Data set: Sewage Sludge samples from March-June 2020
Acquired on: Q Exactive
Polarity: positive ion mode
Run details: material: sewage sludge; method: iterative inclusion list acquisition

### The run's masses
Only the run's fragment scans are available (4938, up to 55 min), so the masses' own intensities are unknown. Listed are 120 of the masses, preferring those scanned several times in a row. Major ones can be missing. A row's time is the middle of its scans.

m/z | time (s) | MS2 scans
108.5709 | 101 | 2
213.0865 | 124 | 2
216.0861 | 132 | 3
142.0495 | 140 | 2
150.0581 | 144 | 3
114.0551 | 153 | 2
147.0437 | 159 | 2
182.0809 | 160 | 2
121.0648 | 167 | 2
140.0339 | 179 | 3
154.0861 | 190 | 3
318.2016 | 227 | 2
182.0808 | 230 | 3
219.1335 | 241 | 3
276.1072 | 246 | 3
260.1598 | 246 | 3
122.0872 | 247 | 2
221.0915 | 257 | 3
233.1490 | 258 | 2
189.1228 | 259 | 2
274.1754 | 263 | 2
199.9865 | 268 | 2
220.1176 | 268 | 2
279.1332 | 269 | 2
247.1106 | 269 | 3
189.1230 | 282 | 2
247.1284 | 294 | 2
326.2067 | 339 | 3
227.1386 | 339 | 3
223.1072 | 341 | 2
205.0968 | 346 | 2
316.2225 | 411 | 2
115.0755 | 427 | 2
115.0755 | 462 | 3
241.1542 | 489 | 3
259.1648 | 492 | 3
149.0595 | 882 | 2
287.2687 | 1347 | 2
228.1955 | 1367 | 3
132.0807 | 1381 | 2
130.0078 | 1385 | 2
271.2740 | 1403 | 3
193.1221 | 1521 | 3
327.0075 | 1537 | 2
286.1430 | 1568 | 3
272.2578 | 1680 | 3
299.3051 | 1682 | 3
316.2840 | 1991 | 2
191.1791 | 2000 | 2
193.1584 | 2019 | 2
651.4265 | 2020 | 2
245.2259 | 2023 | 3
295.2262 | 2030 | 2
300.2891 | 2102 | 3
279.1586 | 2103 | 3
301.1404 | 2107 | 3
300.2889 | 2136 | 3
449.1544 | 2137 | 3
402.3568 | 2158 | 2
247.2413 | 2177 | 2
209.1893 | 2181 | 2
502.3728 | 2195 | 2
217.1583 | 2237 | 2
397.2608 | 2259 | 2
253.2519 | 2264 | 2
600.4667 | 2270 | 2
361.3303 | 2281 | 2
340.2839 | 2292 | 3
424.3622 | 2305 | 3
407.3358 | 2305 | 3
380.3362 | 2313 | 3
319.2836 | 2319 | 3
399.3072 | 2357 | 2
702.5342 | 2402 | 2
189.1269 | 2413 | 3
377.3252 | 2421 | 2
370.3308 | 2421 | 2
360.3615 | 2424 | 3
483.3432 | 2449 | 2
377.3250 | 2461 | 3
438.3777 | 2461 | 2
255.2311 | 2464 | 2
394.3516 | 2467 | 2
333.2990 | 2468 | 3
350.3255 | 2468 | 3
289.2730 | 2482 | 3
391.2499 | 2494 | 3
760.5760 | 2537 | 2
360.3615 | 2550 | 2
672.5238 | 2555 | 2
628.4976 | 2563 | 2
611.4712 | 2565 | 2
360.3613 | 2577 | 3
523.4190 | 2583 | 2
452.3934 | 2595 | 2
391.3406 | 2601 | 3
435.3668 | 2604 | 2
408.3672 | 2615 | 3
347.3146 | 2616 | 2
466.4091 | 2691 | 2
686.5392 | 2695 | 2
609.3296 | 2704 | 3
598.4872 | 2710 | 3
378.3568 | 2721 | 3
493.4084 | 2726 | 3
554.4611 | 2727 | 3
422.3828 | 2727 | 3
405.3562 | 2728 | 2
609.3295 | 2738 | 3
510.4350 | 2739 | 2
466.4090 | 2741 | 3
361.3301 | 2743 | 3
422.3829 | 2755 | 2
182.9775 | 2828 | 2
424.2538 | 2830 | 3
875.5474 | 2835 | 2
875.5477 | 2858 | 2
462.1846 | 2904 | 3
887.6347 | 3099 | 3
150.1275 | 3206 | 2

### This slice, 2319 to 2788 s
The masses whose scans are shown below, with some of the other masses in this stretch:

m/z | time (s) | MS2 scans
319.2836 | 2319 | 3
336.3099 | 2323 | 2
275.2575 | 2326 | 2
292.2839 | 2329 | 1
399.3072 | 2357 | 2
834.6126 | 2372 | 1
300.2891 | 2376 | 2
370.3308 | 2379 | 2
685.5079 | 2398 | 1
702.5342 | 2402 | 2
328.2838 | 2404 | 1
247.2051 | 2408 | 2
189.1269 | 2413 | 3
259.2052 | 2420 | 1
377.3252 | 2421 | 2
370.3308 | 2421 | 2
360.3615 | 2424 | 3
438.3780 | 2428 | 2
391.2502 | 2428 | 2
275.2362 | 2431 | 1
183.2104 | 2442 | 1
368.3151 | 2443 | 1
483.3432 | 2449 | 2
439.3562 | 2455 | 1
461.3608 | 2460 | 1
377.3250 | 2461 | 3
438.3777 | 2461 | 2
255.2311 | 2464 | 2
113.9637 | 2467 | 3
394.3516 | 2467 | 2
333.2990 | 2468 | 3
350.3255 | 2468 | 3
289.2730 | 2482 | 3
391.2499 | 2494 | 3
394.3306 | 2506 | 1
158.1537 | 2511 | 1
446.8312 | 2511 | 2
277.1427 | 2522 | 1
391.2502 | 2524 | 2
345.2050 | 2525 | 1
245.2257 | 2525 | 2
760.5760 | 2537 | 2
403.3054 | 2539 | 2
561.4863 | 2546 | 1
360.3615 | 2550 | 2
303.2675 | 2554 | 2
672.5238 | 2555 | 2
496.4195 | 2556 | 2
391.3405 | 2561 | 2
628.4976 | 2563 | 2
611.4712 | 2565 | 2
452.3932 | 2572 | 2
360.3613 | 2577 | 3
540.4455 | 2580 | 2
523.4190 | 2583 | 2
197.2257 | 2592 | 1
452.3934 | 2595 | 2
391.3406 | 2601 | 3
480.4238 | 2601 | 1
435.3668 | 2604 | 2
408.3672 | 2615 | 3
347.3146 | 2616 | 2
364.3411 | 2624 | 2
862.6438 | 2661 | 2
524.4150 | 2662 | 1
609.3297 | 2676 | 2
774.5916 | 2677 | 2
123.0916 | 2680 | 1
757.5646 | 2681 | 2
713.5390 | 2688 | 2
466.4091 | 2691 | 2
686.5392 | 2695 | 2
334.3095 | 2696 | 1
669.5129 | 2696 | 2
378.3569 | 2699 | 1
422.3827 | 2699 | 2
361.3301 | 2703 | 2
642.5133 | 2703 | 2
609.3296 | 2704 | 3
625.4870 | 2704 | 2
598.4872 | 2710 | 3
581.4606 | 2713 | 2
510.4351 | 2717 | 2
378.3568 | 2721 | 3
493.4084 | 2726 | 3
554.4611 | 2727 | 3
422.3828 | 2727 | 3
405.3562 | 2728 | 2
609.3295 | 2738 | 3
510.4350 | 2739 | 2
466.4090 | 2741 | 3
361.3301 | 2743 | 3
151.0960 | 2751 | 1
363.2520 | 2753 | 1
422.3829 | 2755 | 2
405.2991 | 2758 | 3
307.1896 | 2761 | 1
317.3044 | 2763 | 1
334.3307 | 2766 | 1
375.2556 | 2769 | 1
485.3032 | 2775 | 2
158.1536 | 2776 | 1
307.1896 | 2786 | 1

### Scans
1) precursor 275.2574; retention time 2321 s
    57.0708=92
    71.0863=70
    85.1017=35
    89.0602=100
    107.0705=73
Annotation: [M+H]+ of C16H34O3; probably 2-(2-dodecoxyethoxy)ethanol, CCCCCCCCCCCCOCCOCCO or a near isomer. Class: Organooxygen compounds.
Peak formulas, by exact mass: 107.0705: C4H11O3+; 85.1017: C6H13+; 71.0863: C5H11+; 57.0708: C4H9+

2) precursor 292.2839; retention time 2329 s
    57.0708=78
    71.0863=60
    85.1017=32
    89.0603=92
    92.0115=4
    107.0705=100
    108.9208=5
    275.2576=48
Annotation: Appears at about the same time as scan 1, and the two masses fit one molecule, C16H34O3, as [M+H]+ there and [M+NH4]+ here. That would make the ion C16H38NO3+.
Ranked candidates for C16H34O3 [M+NH4]+: 0.58 2-(2-dodecoxyethoxy)ethanol, CCCCCCCCCCCCOCCOCCO; 0.42 other
Peak formulas, by exact mass: 107.0705: C4H11O3+; 85.1017: C6H13+; 71.0863: C5H11+; 57.0708: C4H9+

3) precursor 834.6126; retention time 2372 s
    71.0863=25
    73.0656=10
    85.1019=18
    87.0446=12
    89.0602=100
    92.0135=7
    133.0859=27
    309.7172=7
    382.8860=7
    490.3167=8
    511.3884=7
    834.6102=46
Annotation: C41H88NO15+; most likely C41H84O15 as [M+NH4]+. No structure assigned. Class: Organooxygen compounds.
Ranked candidates for C41H84O15 [M+NH4]+: 0.28 CCCCCCCCCCCCCOCCOCCOCCOCCOCCOCCOCCOCCOCCOCCOCCOCCOCCOCCO; 0.06 CC(C)CCCCCCCCCCOCCOCCOCCOCCOCCOCCOCCOCCOCCOCCOCCOCCOCCOCCO; 0.66 other
Peak formulas, by exact mass: 834.6102: C41H88NO15+ precursor; 133.0859: C6H13O3+; 89.0602: C4H9O2+; 87.0446: C4H7O2+; 85.1019: C6H13+; 73.0656: C4H9O+; 71.0863: C5H11+

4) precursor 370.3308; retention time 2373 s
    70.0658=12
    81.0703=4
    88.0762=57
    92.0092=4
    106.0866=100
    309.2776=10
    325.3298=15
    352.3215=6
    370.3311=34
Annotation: [M+H]+ of FA 18:1 amide of diethanolamine, C22H43NO3.
Peak formulas, by exact mass: 370.3311: C22H44NO3+ precursor; 352.3215: C22H42NO2+ loss of H2O; 106.0866: C4H12NO2+; 88.0762: C4H10NO+; 81.0703: C6H9+; 70.0658: C4H8N+

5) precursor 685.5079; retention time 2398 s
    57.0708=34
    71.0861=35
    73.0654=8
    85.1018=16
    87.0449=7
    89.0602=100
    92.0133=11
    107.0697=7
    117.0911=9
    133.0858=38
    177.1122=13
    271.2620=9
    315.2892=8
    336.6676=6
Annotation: C35H73O12+; most likely C35H72O12 as [M+H]+. No structure assigned. Class: Organooxygen compounds.
Peak formulas, by exact mass: 315.2892: C19H39O3+; 177.1122: C8H17O4+; 133.0858: C6H13O3+; 117.0911: C6H13O2+; 107.0697: C4H11O3+; 89.0602: C4H9O2+; 87.0449: C4H7O2+; 85.1018: C6H13+; 73.0654: C4H9O+; 71.0861: C5H11+; 57.0708: C4H9+

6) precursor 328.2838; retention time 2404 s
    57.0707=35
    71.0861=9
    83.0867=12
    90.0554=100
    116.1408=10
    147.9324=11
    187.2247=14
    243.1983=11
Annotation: Tentatively Ala-C16:0, CCCCCCCCCCCCCCCC(=O)NC(C)C(=O)O or a related isomer (C19H37NO3, [M+H]+). Class: Carboxylic acids and derivatives.
Peak formulas, by exact mass: 90.0554: C3H8NO2+; 83.0867: C6H11+; 71.0861: C5H11+; 57.0707: C4H9+

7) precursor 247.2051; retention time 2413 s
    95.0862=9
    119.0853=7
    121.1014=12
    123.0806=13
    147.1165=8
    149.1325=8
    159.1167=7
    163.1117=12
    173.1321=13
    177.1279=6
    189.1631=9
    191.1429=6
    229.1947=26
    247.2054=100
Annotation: Composition C17H27O+; not identified further. Class: Prenol lipids.
Ranked candidates for C17H26O [M+H]+: 0.09 Acetylcedrene, CC(=O)C1=C(C)C2CC3(C1)C(C)CCC3C2(C)C; 0.04 C=C1CCC23CC1C(C)(C)C2C(C(C)=O)CC3C; 0.87 other
Peak formulas, by exact mass: 247.2054: C17H27O+ precursor; 229.1947: C17H25+ loss of H2O; 191.1429: C13H19O+ loss of C4H8; 177.1279: C12H17O+ loss of C5H10; 173.1321: C13H17+ loss of C4H10O; 163.1117: C11H15O+ loss of C6H12; 159.1167: C12H15+ loss of C5H12O; 149.1325: C11H17+ loss of C6H10O; 147.1165: C11H15+; 123.0806: C8H11O+; 121.1014: C9H13+; 119.0853: C9H11+; 95.0862: C7H11+

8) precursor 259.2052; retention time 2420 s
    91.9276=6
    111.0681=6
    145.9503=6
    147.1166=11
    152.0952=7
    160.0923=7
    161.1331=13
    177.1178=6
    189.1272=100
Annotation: Composition C18H27O+; not identified further.
Peak formulas, by exact mass: 189.1272: C13H17O+ loss of C5H10; 161.1331: C12H17+ loss of C6H10O; 147.1166: C11H15+

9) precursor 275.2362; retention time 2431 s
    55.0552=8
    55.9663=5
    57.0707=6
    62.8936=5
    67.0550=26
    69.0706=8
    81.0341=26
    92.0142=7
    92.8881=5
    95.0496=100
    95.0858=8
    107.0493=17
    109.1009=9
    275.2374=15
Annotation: Composition C19H31O+; not identified further.
Peak formulas, by exact mass: 275.2374: C19H31O+ precursor; 109.1009: C8H13+; 107.0493: C7H7O+; 95.0858: C7H11+; 95.0496: C6H7O+; 81.0341: C5H5O+; 69.0706: C5H9+; 67.0550: C5H7+; 57.0707: C4H9+; 55.0552: C4H7+

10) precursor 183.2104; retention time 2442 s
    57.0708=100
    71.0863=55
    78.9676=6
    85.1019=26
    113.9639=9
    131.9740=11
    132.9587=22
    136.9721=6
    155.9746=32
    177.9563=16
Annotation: Composition C13H27+; not identified further.
Peak formulas, by exact mass: 85.1019: C6H13+ loss of C7H14; 71.0863: C5H11+; 57.0708: C4H9+

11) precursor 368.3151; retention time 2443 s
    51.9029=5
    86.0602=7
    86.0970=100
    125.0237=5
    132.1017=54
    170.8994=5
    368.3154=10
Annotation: Composition C22H42NO3+; not identified further. Class: Carboxylic acids and derivatives.
Peak formulas, by exact mass: 368.3154: C22H42NO3+ precursor; 132.1017: C6H14NO2+; 125.0237: C6H5O3+; 86.0970: C5H12N+; 86.0602: C4H8NO+

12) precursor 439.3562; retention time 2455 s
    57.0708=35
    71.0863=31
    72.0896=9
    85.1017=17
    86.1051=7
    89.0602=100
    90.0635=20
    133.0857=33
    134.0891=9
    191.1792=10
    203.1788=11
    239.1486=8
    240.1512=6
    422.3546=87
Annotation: Composition C30H47O2+; not identified further. Class: Prenol lipids. This scan alone may not settle the call.
Peak formulas, by exact mass: 422.3546: C30H46O+•; 191.1792: C14H23+; 85.1017: C6H13+; 71.0863: C5H11+; 57.0708: C4H9+

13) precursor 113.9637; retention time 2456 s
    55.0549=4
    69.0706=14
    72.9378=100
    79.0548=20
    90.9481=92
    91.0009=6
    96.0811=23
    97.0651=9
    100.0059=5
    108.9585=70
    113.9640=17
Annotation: Reads as iron adduct ion (FeC2H4NO+).

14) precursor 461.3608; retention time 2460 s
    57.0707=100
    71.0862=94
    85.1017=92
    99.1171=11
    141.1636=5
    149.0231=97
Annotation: Tentatively CC(C)CCCCCCCCOC(=O)c1ccccc1C(=O)OCCCCCCCC(C)C or a related isomer (C29H48O4, [M+H]+). Class: Benzene and substituted derivatives.
Ranked candidates for C29H48O4 [M+H]+: 0.16 CC(C)CCCCCCCCOC(=O)c1ccccc1C(=O)OCCCCCCCC(C)C; 0.08 1-O-decyl 2-O-undecyl benzene-1,2-dicarboxylate, CCCCCCCCCCCOC(=O)c1ccccc1C(=O)OCCCCCCCCCC; 0.05 CC(C)CCCCCCCCCCOC(=O)c1ccccc1C(=O)OCCCCCC(C)C; 0.04 1-O-decyl 2-O-(9-methyldecyl) benzene-1,2-dicarboxylate, CCCCCCCCCCOC(=O)c1ccccc1C(=O)OCCCCCCCCC(C)C; 0.03 2-O-(8-methylnonyl) 1-O-undecyl benzene-1,2-dicarboxylate, CCCCCCCCCCCOC(=O)c1ccccc1C(=O)OCCCCCCCC(C)C; 0.64 other
Peak formulas, by exact mass: 149.0231: C8H5O3+; 141.1636: C10H21+; 99.1171: C7H15+; 85.1017: C6H13+; 71.0862: C5H11+; 57.0707: C4H9+

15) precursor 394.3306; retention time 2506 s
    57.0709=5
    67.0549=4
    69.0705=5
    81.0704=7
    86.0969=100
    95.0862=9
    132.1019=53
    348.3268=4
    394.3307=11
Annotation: FA 18:2 amide of leucine, C24H43NO3, [M+H]+ (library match). Compound class: N-acyl amide.
Peak formulas, by exact mass: 394.3307: C24H44NO3+ precursor; 348.3268: C23H42NO+ loss of CH2O2; 132.1019: C6H14NO2+; 95.0862: C7H11+; 86.0969: C5H12N+; 81.0704: C6H9+; 69.0705: C5H9+; 67.0549: C5H7+; 57.0709: C4H9+

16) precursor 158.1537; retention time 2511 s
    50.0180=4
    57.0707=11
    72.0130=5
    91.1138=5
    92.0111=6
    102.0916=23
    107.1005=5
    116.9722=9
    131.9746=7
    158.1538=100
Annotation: C9H20NO+; most likely C9H19NO as [M+H]+. No structure assigned.

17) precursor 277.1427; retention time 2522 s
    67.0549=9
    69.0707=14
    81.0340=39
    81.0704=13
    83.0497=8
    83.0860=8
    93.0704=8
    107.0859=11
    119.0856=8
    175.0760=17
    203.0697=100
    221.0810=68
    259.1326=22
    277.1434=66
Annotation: Composition C16H21O4+; not identified further.
Peak formulas, by exact mass: 277.1434: C16H21O4+ precursor; 259.1326: C16H19O3+ loss of H2O; 221.0810: C12H13O4+ loss of C4H8; 203.0697: C12H11O3+ loss of C4H10O; 175.0760: C11H11O2+; 119.0856: C9H11+; 107.0859: C8H11+; 93.0704: C7H9+; 83.0860: C6H11+; 83.0497: C5H7O+; 81.0704: C6H9+; 81.0340: C5H5O+; 69.0707: C5H9+; 67.0549: C5H7+

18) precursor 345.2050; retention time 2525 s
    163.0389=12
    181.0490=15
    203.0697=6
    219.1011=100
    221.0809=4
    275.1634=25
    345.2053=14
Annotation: Composition C21H29O4+; not identified further.
Peak formulas, by exact mass: 345.2053: C21H29O4+ precursor; 221.0809: C12H13O4+; 219.1011: C13H15O3+; 181.0490: C9H9O4+; 163.0389: C9H7O3+

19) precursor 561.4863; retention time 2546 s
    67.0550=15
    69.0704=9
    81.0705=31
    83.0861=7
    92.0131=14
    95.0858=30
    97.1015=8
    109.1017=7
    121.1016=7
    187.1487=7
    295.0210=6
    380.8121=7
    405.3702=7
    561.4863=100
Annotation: Composition C36H65O4+; not identified further.
Peak formulas, by exact mass: 561.4863: C36H65O4+ precursor; 187.1487: C14H19+; 121.1016: C9H13+; 109.1017: C8H13+; 97.1015: C7H13+; 95.0858: C7H11+; 83.0861: C6H11+; 81.0705: C6H9+; 69.0704: C5H9+; 67.0550: C5H7+

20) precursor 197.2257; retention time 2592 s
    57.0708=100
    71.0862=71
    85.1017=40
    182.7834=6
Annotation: Composition C14H29+; not identified further.
Ranked candidates for C14H30O [M+H-H2O]+: 0.25 tetradecan-1-ol, CCCCCCCCCCCCCCO; 0.75 other
Peak formulas, by exact mass: 85.1017: C6H13+; 71.0862: C5H11+; 57.0708: C4H9+

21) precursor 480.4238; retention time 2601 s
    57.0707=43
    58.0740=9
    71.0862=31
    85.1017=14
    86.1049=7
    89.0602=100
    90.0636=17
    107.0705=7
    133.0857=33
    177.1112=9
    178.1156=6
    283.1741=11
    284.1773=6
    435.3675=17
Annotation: C26H58NO6+; most likely C26H54O6 as [M+NH4]+. No structure assigned. Class: Organooxygen compounds.
Ranked candidates for C26H54O6 [M+NH4]+: 0.46 2-[2-[2-[2-(2-hexadecoxyethoxy)ethoxy]ethoxy]ethoxy]ethanol, CCCCCCCCCCCCCCCCOCCOCCOCCOCCOCCO; 0.54 other
Peak formulas, by exact mass: 107.0705: C4H11O3+; 85.1017: C6H13+; 71.0862: C5H11+; 57.0707: C4H9+

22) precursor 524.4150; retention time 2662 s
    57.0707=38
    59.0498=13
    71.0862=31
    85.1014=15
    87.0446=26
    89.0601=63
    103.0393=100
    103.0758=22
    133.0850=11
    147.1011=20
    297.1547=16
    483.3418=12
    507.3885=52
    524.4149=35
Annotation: C27H58NO8+; most likely C27H54O8 as [M+NH4]+. No structure assigned. Class: Carboxylic acids and derivatives.
Ranked candidates for C27H54O8 [M+NH4]+: 0.24 CCCCCCCCCCCCCCCOCCOCCOCCOCCOCCOCC(=O)O; 0.76 other
Peak formulas, by exact mass: 524.4149: C27H58NO8+ precursor; 297.1547: C12H25O8+; 147.1011: C7H15O3+; 103.0758: C5H11O2+; 103.0393: C4H7O3+; 87.0446: C4H7O2+; 85.1014: C6H13+; 71.0862: C5H11+; 59.0498: C3H7O+; 57.0707: C4H9+

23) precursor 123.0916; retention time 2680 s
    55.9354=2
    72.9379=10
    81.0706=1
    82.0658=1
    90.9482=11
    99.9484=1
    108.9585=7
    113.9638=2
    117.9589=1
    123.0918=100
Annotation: Ion formula probably C7H11N2+. The call may need more than this one scan.

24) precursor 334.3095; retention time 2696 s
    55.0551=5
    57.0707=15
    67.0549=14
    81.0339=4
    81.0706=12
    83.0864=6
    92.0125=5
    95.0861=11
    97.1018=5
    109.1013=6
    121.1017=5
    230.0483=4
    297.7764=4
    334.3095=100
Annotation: Composition C22H40NO+; not identified further. Class: Fatty Acyls.
Peak formulas, by exact mass: 334.3095: C22H40NO+ precursor; 121.1017: C9H13+; 109.1013: C8H13+; 97.1018: C7H13+; 95.0861: C7H11+; 83.0864: C6H11+; 81.0706: C6H9+; 81.0339: C5H5O+; 67.0549: C5H7+; 57.0707: C4H9+; 55.0551: C4H7+

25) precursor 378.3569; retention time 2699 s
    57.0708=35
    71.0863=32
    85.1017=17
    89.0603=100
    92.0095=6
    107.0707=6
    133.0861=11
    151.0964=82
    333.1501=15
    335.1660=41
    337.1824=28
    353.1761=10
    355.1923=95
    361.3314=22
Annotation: Composition C21H48NO4+; not identified further. Another ion of the same compound would help confirm this.
Peak formulas, by exact mass: 361.3314: C21H45O4+ loss of NH3; 151.0964: C6H15O4+; 107.0707: C4H11O3+; 85.1017: C6H13+; 71.0863: C5H11+; 57.0708: C4H9+

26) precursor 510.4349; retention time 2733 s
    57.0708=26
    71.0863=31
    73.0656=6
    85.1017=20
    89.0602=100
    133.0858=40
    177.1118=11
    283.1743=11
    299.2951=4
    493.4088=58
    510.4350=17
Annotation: C27H60NO7+; most likely C27H56O7 as [M+NH4]+. No structure assigned. Class: Organooxygen compounds.
Ranked candidates for C27H56O7 [M+NH4]+: 0.57 CCCCCCCCCCCCCCCOCCOCCOCCOCCOCCOCCO; 0.43 other
Peak formulas, by exact mass: 510.4350: C27H60NO7+ precursor; 85.1017: C6H13+; 73.0656: C4H9O+; 71.0863: C5H11+; 57.0708: C4H9+

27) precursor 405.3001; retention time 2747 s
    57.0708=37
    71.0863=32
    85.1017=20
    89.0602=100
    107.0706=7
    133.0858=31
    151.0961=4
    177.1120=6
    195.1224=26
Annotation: Ion formula probably C25H41O4+.
Peak formulas, by exact mass: 151.0961: C6H15O4+; 107.0706: C4H11O3+; 85.1017: C6H13+; 71.0863: C5H11+; 57.0708: C4H9+

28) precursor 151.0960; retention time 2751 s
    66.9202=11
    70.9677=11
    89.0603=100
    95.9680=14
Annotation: C6H15O4+; most likely C6H14O4 as [M+H]+. No structure assigned.
Ranked candidates for C6H14O4 [M+H]+: 0.39 Triethylene glycol, OCCOCCOCCO; 0.61 other
Peak formulas, by exact mass: 89.0603: C4H9O2+ loss of C2H6O2

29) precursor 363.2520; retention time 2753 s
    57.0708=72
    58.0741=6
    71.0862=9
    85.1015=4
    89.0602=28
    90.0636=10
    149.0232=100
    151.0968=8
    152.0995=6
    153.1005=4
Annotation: C22H35O4+; most likely C22H34O4 as [M+H]+. No structure assigned. Class: Benzene and substituted derivatives.
Ranked candidates for C22H34O4 [M+H]+: 0.25 Diisoheptyl phthalate, CC(C)CCCCOC(=O)c1ccccc1C(=O)OCCCCC(C)C; 0.10 Diheptyl phthalate, CCCCCCCOC(=O)c1ccccc1C(=O)OCCCCCCC; 0.03 bis(2-ethylpentyl) benzene-1,2-dicarboxylate, CCCC(CC)COC(=O)c1ccccc1C(=O)OCC(CC)CCC; 0.03 bis(2,4-dimethylpentan-3-yl) benzene-1,2-dicarboxylate, CC(C)C(OC(=O)c1ccccc1C(=O)OC(C(C)C)C(C)C)C(C)C; 0.03 bis(3-ethylpentan-3-yl) benzene-1,2-dicarboxylate, CCC(CC)(CC)OC(=O)c1ccccc1C(=O)OC(CC)(CC)CC; 0.56 other
Peak formulas, by exact mass: 151.0968: C6H15O4+; 149.0232: C8H5O3+; 85.1015: C6H13+; 71.0862: C5H11+; 57.0708: C4H9+

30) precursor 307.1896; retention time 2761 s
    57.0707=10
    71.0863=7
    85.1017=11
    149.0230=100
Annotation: C18H27O4+; most likely C18H26O4 as [M+H]+. No structure assigned. Class: Benzene and substituted derivatives.
Peak formulas, by exact mass: 149.0230: C8H5O3+; 85.1017: C6H13+; 71.0863: C5H11+; 57.0707: C4H9+

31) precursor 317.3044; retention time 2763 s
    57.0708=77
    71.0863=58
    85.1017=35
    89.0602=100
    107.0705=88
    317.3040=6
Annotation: C19H41O3+; most likely C19H40O3 as [M+H]+. No structure assigned.
Ranked candidates for C19H40O3 [M+H]+: 0.25 2-(2-pentadecoxyethoxy)ethanol, CCCCCCCCCCCCCCCOCCOCCO; 0.04 CC(C)CCCCCCCCCCCCOCCOCCO (in silico); 0.03 2-[2-(3,7,11-trimethyldodecoxy)ethoxy]ethanol, CC(C)CCCC(C)CCCC(C)CCOCCOCCO; 0.68 other
Peak formulas, by exact mass: 317.3040: C19H41O3+ precursor; 107.0705: C4H11O3+; 85.1017: C6H13+; 71.0863: C5H11+; 57.0708: C4H9+

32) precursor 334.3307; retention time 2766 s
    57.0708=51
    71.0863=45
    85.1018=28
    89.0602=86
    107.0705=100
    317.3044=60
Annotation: Appears at about the same time as scan 31, and the two masses fit one molecule, C19H40O3, as [M+H]+ there and [M+NH4]+ here. So this ion is probably C19H44NO3+.
Ranked candidates for C19H40O3 [M+NH4]+: 0.38 2-(2-pentadecoxyethoxy)ethanol, CCCCCCCCCCCCCCCOCCOCCO; 0.06 CC(C)CCCCCCCCCCCCOCCOCCO (in silico); 0.04 2-[2-(3,7,11-trimethyldodecoxy)ethoxy]ethanol, CC(C)CCCC(C)CCCC(C)CCOCCOCCO; 0.52 other
Peak formulas, by exact mass: 107.0705: C4H11O3+; 85.1018: C6H13+; 71.0863: C5H11+; 57.0708: C4H9+

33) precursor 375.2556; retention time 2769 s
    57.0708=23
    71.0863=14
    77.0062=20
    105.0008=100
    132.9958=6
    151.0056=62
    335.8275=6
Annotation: C20H39O4S+; most likely C20H38O4S as [M+H]+. No structure assigned.
Peak formulas, by exact mass: 151.0056: C4H7O4S+; 132.9958: C4H5O3S+; 105.0008: C3H5O2S+; 77.0062: C2H5OS+; 71.0863: C5H11+; 57.0708: C4H9+

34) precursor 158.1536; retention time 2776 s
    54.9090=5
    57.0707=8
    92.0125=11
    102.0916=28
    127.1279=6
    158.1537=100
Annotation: C9H20NO+; most likely C9H19NO as [M+H]+. No structure assigned.
Ranked candidates for C9H19NO [M+H]+: 0.35 N,N-dibutylformamide, CCCCN(C=O)CCCC; 0.07 N-tert-butyl-2,2-dimethylpropanamide, CC(C)(C)NC(=O)C(C)(C)C; 0.58 other
Peak formulas, by exact mass: 158.1537: C9H20NO+ precursor; 102.0916: C5H12NO+ loss of C4H8; 57.0707: C4H9+

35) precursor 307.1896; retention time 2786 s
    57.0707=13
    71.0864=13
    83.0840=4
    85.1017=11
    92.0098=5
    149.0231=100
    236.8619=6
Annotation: C18H27O4+; most likely C18H26O4 as [M+H]+. No structure assigned. Class: Benzene and substituted derivatives.
Peak formulas, by exact mass: 149.0231: C8H5O3+; 85.1017: C6H13+; 71.0864: C5H11+; 57.0707: C4H9+

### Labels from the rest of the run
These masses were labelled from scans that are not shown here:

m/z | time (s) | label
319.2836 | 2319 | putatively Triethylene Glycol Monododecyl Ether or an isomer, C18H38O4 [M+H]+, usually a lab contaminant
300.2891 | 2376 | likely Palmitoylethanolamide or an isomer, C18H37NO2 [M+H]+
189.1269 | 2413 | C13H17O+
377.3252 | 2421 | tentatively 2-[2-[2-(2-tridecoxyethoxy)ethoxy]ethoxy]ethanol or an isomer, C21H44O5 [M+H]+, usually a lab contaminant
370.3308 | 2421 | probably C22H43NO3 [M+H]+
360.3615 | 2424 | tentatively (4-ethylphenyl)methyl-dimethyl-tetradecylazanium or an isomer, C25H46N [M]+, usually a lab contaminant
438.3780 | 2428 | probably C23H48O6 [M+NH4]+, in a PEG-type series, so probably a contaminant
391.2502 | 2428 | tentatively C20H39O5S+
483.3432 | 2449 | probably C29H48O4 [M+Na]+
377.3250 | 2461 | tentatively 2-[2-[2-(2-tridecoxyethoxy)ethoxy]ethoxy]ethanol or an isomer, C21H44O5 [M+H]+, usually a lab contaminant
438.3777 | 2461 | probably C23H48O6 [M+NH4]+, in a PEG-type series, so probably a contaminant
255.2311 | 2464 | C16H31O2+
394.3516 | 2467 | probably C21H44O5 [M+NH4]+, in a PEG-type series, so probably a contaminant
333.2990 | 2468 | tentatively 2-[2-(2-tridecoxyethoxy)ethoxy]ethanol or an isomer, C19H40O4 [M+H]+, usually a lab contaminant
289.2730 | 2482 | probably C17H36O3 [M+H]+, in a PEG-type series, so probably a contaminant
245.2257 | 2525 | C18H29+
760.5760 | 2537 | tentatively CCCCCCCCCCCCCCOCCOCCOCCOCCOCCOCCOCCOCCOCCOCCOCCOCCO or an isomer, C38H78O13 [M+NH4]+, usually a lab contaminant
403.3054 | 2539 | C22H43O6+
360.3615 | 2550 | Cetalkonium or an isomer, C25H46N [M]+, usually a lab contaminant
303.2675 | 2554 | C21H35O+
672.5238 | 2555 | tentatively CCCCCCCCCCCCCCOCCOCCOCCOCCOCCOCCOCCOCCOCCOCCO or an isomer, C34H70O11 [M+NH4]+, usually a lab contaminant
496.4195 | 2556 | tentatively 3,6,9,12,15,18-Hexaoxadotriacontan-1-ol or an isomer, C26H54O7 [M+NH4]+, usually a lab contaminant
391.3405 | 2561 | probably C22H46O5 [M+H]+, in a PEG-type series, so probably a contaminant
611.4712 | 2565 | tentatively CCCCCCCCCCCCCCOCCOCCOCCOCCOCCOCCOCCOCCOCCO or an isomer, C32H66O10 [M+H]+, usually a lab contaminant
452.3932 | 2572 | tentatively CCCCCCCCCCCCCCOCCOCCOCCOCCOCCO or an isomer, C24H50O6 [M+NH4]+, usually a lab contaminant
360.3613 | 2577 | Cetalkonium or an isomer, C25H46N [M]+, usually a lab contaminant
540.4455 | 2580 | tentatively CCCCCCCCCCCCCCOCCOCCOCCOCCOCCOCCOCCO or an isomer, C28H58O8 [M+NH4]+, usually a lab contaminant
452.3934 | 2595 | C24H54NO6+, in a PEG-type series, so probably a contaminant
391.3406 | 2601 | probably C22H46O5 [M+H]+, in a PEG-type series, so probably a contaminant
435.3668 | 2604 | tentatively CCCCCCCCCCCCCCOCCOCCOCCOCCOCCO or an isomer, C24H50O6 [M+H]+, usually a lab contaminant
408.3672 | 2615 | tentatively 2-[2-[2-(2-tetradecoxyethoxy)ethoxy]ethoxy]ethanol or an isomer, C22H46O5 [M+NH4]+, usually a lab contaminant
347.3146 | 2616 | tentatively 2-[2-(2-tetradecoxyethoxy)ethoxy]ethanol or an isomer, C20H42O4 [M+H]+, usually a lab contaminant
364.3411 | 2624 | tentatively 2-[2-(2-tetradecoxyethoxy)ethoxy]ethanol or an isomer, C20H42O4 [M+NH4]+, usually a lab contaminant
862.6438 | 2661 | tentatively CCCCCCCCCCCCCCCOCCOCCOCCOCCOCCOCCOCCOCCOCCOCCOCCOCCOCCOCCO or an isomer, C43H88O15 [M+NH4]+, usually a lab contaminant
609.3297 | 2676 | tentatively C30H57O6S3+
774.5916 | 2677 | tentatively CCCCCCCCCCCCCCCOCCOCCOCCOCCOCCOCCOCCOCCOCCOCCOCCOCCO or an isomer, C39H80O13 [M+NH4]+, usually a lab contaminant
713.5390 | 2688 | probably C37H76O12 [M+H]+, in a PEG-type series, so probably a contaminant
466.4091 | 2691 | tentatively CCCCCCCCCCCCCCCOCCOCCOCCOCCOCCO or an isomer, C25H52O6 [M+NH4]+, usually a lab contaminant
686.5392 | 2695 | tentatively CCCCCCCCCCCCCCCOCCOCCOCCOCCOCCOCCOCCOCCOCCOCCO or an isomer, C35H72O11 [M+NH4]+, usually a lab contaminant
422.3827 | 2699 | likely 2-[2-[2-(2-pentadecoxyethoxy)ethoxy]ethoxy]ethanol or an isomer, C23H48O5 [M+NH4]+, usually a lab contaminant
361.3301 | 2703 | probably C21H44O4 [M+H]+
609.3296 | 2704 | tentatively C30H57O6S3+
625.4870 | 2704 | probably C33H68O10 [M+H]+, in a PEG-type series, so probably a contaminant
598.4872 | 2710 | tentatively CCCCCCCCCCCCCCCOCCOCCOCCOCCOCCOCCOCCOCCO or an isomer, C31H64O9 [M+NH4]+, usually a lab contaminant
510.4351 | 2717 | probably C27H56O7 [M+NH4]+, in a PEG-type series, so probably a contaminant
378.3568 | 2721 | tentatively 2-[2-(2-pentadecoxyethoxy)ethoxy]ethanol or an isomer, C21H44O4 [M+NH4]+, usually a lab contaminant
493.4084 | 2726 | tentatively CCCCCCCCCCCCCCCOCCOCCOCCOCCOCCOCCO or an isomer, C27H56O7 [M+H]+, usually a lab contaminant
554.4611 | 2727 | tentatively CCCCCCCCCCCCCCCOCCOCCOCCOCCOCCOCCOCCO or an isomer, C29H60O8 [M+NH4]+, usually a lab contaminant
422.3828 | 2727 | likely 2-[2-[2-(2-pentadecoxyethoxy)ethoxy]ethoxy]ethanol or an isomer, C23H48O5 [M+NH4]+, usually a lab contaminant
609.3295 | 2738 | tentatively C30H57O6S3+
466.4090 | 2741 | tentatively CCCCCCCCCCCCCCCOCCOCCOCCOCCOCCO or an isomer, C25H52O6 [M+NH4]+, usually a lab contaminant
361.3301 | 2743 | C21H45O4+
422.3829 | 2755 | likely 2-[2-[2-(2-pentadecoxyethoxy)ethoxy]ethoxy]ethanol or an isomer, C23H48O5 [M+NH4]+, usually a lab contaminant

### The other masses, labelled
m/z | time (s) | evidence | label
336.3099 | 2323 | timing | probably [M+NH4]+ of the molecule that gives 319.2836 (putatively Triethylene Glycol Monododecyl Ether or an isomer), usually a lab contaminant
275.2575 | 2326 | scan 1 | likely 2-(2-dodecoxyethoxy)ethanol or an isomer, C16H34O3 [M+H]+, usually a lab contaminant
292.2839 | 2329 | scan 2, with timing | probably [M+NH4]+ of the molecule that gives 275.2575 (likely 2-(2-dodecoxyethoxy)ethanol or an isomer), usually a lab contaminant
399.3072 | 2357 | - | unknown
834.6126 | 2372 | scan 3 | probably C41H84O15 [M+NH4]+
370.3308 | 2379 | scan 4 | FA 18:1 amide of diethanolamine, C22H43NO3 [M+H]+, usually a lab contaminant
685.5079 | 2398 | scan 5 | probably C35H72O12 [M+H]+, in a PEG-type series, so probably a contaminant
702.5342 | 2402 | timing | probably [M+NH4]+ of the molecule that gives 685.5079 (C35H72O12), in a PEG-type series, so probably a contaminant
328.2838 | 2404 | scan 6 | tentatively Ala-C16:0 or an isomer, C19H37NO3 [M+H]+
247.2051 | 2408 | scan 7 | C17H27O+
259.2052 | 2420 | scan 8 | C18H27O+
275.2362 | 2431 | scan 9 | C19H31O+
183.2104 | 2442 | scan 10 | C13H27+
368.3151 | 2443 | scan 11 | C22H42NO3+
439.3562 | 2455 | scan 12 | probably C30H47O2+
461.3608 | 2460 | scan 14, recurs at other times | tentatively CC(C)CCCCCCCCOC(=O)c1ccccc1C(=O)OCCCCCCCC(C)C or an isomer, C29H48O4 [M+H]+, usually a lab contaminant (perhaps background, or a peak's tail)
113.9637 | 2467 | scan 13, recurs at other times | probably an iron adduct ion (perhaps background, or a peak's tail)
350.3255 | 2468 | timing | probably [M+NH4]+ of the molecule that gives 333.2990 (tentatively 2-[2-(2-tridecoxyethoxy)ethoxy]ethanol or an isomer), usually a lab contaminant
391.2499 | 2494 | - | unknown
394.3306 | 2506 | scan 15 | putatively FA 18:2 amide of leucine, C24H43NO3 [M+H]+
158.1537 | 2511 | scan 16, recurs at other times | probably C9H19NO [M+H]+ (perhaps background, or a peak's tail)
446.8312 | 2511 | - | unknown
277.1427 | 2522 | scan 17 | C16H21O4+
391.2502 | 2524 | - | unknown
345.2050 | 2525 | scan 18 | C21H29O4+
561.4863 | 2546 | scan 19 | C36H65O4+
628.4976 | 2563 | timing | probably [M+NH4]+ of the molecule that gives 611.4712 (tentatively CCCCCCCCCCCCCCOCCOCCOCCOCCOCCOCCOCCOCCOCCO or an isomer), usually a lab contaminant
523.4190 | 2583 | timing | probably [M+H]+ of the molecule that gives 540.4455 (tentatively CCCCCCCCCCCCCCOCCOCCOCCOCCOCCOCCOCCO or an isomer), usually a lab contaminant
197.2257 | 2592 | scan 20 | C14H29+
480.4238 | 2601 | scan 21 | probably C26H54O6 [M+NH4]+
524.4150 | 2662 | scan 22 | probably C27H54O8 [M+NH4]+
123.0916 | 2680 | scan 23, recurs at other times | tentatively C7H11N2+ (perhaps background, or a peak's tail)
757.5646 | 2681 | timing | probably [M+H]+ of the molecule that gives 774.5916 (C39H80O13), usually a lab contaminant
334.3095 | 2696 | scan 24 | C22H40NO+
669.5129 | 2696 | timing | probably [M+H]+ of the molecule that gives 686.5392 (C35H72O11), usually a lab contaminant
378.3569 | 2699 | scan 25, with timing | probably [M+NH4]+ of the molecule that gives 361.3301 (C21H44O4)
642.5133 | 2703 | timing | probably [M+NH4]+ of the molecule that gives 625.4870 (C33H68O10), in a PEG-type series, so probably a contaminant
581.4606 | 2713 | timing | probably [M+H]+ of the molecule that gives 598.4872 (tentatively CCCCCCCCCCCCCCCOCCOCCOCCOCCOCCOCCOCCOCCO or an isomer), usually a lab contaminant
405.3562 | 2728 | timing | probably [M+H]+ of the molecule that gives 422.3828 (C23H48O5), usually a lab contaminant
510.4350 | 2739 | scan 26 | probably C27H56O7 [M+NH4]+, in a PEG-type series, so probably a contaminant
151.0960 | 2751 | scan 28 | probably C6H14O4 [M+H]+
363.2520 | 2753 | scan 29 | probably C22H34O4 [M+H]+
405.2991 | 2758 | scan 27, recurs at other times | tentatively C25H41O4+ (perhaps background, or a peak's tail)
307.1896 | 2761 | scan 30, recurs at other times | probably C18H26O4 [M+H]+ (perhaps background, or a peak's tail)
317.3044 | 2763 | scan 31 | probably C19H40O3 [M+H]+
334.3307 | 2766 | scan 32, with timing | probably [M+NH4]+ of the molecule that gives 317.3044 (C19H40O3)
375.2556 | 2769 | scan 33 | probably C20H38O4S [M+H]+
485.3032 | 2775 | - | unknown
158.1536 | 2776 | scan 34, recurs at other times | probably C9H19NO [M+H]+ (perhaps background, or a peak's tail)
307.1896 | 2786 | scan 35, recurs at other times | probably C18H26O4 [M+H]+ (perhaps background, or a peak's tail)

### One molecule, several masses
- At 2319 s, 2 masses probably come from one molecule, putatively Triethylene Glycol Monododecyl Ether or an isomer (C18H38O4), usually a lab contaminant: 319.2836 [M+H]+ and 336.3099 [M+NH4]+.
- At 2326 s, 2 masses probably come from one molecule, likely 2-(2-dodecoxyethoxy)ethanol or an isomer (C16H34O3), usually a lab contaminant: 275.2575 [M+H]+ and 292.2839 [M+NH4]+.
- At 2398 s, 2 masses probably come from one molecule, C35H72O12, in a PEG-type series, so probably a contaminant: 685.5079 [M+H]+ and 702.5342 [M+NH4]+.
- At 2468 s, 2 masses probably come from one molecule, tentatively 2-[2-(2-tridecoxyethoxy)ethoxy]ethanol or an isomer (C19H40O4), usually a lab contaminant: 333.2990 [M+H]+ and 350.3255 [M+NH4]+.
- At 2565 s, 2 masses probably come from one molecule, tentatively CCCCCCCCCCCCCCOCCOCCOCCOCCOCCOCCOCCOCCOCCO or an isomer (C32H66O10), usually a lab contaminant: 611.4712 [M+H]+ and 628.4976 [M+NH4]+.
- At 2580 s, 2 masses probably come from one molecule, tentatively CCCCCCCCCCCCCCOCCOCCOCCOCCOCCOCCOCCO or an isomer (C28H58O8), usually a lab contaminant: 540.4455 [M+NH4]+ and 523.4190 [M+H]+.
- At 2677 s, 2 masses probably come from one molecule, tentatively CCCCCCCCCCCCCCCOCCOCCOCCOCCOCCOCCOCCOCCOCCOCCOCCOCCO or an isomer (C39H80O13), usually a lab contaminant: 774.5916 [M+NH4]+ and 757.5646 [M+H]+.
- At 2695 s, 2 masses probably come from one molecule, tentatively CCCCCCCCCCCCCCCOCCOCCOCCOCCOCCOCCOCCOCCOCCOCCO or an isomer (C35H72O11), usually a lab contaminant: 686.5392 [M+NH4]+ and 669.5129 [M+H]+.
- At 2703 s, 2 masses probably come from one molecule, C21H44O4: 361.3301 [M+H]+ and 378.3569 [M+NH4]+.
- At 2704 s, 2 masses probably come from one molecule, C33H68O10, in a PEG-type series, so probably a contaminant: 625.4870 [M+H]+ and 642.5133 [M+NH4]+.
- At 2710 s, 2 masses probably come from one molecule, tentatively CCCCCCCCCCCCCCCOCCOCCOCCOCCOCCOCCOCCOCCO or an isomer (C31H64O9), usually a lab contaminant: 598.4872 [M+NH4]+ and 581.4606 [M+H]+.
- At 2727 s, 2 masses probably come from one molecule, likely 2-[2-[2-(2-pentadecoxyethoxy)ethoxy]ethoxy]ethanol or an isomer (C23H48O5), usually a lab contaminant: 422.3828 [M+NH4]+ and 405.3562 [M+H]+.
- At 2763 s, 2 masses probably come from one molecule, C19H40O3: 317.3044 [M+H]+ and 334.3307 [M+NH4]+.